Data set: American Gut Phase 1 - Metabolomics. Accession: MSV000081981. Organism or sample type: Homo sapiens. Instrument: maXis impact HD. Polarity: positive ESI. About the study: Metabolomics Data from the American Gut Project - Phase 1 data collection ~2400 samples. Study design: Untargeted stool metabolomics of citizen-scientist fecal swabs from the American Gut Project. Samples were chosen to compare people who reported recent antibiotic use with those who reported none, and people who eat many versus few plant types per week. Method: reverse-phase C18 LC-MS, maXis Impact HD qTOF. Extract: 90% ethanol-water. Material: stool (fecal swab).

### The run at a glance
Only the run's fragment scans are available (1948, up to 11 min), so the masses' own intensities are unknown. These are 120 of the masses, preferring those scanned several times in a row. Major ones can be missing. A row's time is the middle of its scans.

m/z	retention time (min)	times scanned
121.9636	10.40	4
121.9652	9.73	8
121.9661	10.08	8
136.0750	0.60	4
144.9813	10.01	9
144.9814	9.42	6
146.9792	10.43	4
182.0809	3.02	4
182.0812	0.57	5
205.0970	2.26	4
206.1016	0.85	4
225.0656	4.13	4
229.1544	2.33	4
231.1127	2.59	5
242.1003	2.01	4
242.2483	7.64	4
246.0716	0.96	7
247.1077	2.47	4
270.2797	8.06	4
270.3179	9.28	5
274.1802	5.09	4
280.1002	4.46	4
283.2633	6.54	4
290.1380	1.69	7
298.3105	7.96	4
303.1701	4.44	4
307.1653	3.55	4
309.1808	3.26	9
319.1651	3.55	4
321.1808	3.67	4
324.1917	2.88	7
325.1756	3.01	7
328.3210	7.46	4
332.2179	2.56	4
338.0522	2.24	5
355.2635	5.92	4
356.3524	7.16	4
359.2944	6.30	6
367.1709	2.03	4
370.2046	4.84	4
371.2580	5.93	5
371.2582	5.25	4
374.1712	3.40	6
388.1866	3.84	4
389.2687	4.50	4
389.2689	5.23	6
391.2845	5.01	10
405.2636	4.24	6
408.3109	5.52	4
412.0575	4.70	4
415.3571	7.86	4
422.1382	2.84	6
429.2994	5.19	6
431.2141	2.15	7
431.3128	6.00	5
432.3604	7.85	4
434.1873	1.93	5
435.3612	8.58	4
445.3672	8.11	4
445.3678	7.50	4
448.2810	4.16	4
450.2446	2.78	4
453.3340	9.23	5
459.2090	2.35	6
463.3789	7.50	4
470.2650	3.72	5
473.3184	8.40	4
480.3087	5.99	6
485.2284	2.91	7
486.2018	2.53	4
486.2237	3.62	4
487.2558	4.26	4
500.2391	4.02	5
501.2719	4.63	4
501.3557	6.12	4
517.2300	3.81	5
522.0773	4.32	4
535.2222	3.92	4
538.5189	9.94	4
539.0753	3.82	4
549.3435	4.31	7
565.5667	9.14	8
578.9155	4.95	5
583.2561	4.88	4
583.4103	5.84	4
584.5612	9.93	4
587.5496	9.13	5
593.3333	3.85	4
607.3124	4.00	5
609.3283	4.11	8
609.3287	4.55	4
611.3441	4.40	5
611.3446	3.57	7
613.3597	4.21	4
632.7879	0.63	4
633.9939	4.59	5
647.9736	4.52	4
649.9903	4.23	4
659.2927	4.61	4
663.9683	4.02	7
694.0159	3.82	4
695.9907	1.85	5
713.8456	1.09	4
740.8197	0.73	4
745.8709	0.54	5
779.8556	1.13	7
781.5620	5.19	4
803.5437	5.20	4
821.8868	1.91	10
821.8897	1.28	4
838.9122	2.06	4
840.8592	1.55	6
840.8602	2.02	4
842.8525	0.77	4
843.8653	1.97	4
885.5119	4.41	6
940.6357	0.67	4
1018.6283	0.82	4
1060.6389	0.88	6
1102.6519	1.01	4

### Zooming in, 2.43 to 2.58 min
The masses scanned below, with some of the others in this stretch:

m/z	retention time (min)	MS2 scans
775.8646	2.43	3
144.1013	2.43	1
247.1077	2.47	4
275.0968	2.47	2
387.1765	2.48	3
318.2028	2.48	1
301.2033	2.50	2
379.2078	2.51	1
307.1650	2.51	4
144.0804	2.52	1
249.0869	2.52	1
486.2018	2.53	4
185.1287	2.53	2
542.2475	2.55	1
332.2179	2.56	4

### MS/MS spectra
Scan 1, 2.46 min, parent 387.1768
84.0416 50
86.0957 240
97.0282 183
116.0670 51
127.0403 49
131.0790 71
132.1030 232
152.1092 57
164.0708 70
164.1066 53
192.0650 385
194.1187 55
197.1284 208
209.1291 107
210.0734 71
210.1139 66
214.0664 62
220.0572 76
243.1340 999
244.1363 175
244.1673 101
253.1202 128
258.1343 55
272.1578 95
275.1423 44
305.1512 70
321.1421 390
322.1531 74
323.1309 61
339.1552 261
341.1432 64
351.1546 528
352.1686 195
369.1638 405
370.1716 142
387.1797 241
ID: Best ion formula, uncertain: C17H27N2O8+.
Peak formulas, by exact mass: 387.1797: precursor; 370.1716: C17H26N2O7+•; 369.1638: C17H25N2O7+ (H2O lost); 351.1546: C17H23N2O6+ (2 H2O lost); 339.1552: C16H23N2O6+ (CH4O2 lost); 243.1340: C11H19N2O4+; 197.1284: C10H17N2O2+; 192.0650: C10H10NO3+; 164.1066: C10H14NO+; 164.0708: C9H10NO2+; 97.0282: C5H5O2+; 86.0957: C5H12N+

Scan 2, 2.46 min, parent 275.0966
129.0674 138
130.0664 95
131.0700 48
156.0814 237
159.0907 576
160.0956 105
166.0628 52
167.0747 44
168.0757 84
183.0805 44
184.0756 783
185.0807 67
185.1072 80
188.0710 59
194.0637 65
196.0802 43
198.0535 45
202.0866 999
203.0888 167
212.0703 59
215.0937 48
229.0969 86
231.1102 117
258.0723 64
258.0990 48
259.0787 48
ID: Small ions: 168.0757 C7H10N3O2+, 159.0907 C10H11N2+. Commonly read as 159.0907 (tryptophan immonium), though other structures fit. No confident formula. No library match.

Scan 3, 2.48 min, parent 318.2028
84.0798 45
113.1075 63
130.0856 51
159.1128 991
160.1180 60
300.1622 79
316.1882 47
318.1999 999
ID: Ion C14H28N3O5+, likely [M+H]+ of C14H27N3O5; structure open. A better scan would help confirm this.
Ranked candidates for C14H27N3O5 [M+H]+: Ser-Val-Ile, CCC(C)C(NC(=O)C(NC(=O)C(N)CO)C(C)C)C(=O)O 0.23; Ser-Val-Leu, CC(C)CC(NC(=O)C(NC(=O)C(N)CO)C(C)C)C(=O)O 0.08; Ser-Leu-Val, CC(C)CC(NC(=O)C(N)CO)C(=O)NC(C(=O)O)C(C)C 0.07; Ser-Ile-Val, CCC(C)C(NC(=O)C(N)CO)C(=O)NC(C(=O)O)C(C)C 0.03; something else 0.59
Peak formulas, by exact mass: 318.1999: precursor; 159.1128: C7H15N2O2+; 130.0856: C6H12NO2+; 113.1075: C6H13N2+; 84.0798: C5H10N+

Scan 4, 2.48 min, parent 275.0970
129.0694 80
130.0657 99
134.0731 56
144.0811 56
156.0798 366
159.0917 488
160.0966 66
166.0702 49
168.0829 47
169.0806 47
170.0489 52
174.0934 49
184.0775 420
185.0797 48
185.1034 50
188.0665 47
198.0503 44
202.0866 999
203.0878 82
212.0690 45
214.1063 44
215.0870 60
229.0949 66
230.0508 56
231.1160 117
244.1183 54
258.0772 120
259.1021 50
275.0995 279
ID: Small ions: 159.0917 C10H11N2+, 156.0798 C11H10N+, 144.0811 C10H10N+. Commonly read as 159.0917 (tryptophan immonium), though other structures fit. No confident formula. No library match.

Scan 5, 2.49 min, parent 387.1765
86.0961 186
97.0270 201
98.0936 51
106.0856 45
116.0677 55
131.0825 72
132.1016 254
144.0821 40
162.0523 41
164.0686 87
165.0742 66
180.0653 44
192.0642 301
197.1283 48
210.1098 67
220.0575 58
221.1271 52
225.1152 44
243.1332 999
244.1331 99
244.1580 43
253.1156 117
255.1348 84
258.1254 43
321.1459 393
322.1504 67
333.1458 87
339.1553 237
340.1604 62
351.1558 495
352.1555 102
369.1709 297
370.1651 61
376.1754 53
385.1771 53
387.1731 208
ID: Best ion formula, uncertain: C17H27N2O8+.
Peak formulas, by exact mass: 387.1731: precursor; 339.1553: C16H23N2O6+ (CH4O2 lost); 244.1331: C15H18NO2+; 243.1332: C11H19N2O4+; 221.1271: C12H17N2O2+; 197.1283: C10H17N2O2+; 192.0642: C10H10NO3+; 180.0653: C9H10NO3+; 132.1016: C6H14NO2+; 106.0856: C4H12NO2+; 86.0961: C5H12N+

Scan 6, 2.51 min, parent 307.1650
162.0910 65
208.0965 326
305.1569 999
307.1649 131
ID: Best ion formula, uncertain: C16H23N2O4+. This ion alone may not settle the call. Some main peaks are unassigned, so the spectrum may be mixed.

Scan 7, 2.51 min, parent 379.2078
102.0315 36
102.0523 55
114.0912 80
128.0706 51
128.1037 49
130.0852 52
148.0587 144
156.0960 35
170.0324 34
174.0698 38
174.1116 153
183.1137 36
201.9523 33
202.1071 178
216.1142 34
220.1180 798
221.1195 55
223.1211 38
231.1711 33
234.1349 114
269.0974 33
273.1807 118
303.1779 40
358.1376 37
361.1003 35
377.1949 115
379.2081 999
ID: Small ions: 128.0706 C6H10NO2+, 114.0912 C6H12NO+. Formula candidates: C16H31N2O8+, score 0.21. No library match.

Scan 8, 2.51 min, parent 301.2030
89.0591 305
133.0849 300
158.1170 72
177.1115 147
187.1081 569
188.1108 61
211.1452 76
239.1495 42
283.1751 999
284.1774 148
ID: Small ions: 89.0591 C4H9O2+. Commonly read as 89.0591 (polyethylene glycol unit), though other structures fit. No confident formula. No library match.

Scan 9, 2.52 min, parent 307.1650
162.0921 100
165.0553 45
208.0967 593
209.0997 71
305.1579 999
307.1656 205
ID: Best ion formula, uncertain: C16H23N2O4+. This ion alone may not settle the call.

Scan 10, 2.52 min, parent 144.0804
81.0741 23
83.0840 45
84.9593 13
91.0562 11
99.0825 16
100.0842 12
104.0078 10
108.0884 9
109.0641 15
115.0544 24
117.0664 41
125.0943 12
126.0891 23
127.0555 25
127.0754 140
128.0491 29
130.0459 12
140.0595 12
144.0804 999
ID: Small ions: 128.0491 C9H6N+, 115.0544 C9H7+. No confident formula. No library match.

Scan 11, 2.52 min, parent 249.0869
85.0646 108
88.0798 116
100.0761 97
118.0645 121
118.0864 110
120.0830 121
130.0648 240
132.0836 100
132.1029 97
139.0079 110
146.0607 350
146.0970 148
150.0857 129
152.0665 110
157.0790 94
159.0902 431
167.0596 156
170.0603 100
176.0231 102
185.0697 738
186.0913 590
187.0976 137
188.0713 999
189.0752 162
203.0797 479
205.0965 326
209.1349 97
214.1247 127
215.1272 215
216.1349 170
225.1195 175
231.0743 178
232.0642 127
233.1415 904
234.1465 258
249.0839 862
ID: The ion is C12H13N2O4+.

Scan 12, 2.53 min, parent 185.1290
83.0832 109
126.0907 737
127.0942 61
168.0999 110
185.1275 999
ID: Ion C9H17N2O2+, likely [M+H]+ of C9H16N2O2; structure open. A better scan would help confirm this.
Peak formulas, by exact mass: 185.1275: precursor; 126.0907: C7H12NO+ (C2H5NO lost)

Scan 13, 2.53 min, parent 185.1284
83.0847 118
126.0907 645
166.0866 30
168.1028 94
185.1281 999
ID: Ion C9H17N2O2+, likely [M+H]+ of C9H16N2O2; structure open. A better scan would help confirm this.
Peak formulas, by exact mass: 185.1281: precursor; 126.0907: C7H12NO+ (C2H5NO lost); 83.0847: C6H11+

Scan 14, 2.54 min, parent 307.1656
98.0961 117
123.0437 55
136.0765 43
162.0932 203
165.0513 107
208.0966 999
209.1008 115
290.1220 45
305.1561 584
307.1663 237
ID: Small ions: 123.0437 C7H7O2+, 98.0961 C6H12N+. No confident formula. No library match.

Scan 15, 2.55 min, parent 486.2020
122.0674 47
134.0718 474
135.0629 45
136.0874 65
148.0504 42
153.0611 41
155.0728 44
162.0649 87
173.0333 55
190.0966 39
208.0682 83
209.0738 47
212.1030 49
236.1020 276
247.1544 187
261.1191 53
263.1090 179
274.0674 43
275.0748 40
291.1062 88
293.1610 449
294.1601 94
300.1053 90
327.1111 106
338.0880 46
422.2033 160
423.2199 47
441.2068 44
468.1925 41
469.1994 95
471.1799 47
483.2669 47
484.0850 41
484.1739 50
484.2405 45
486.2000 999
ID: No confident formula. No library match.

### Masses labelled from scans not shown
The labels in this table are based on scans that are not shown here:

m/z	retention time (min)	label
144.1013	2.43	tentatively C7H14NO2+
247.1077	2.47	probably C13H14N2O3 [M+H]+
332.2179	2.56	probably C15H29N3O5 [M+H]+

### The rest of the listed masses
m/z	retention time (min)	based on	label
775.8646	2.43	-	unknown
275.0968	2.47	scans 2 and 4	unknown
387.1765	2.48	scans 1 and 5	tentatively C17H27N2O8+
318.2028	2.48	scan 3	probably C14H27N3O5 [M+H]+
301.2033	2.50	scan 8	unknown
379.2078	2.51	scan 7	unknown
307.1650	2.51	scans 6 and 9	tentatively C16H23N2O4+ (the spectrum may be mixed)
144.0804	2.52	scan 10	unknown
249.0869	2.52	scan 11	probably C12H13N2O4+
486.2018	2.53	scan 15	unknown
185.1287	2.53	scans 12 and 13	probably C9H16N2O2 [M+H]+
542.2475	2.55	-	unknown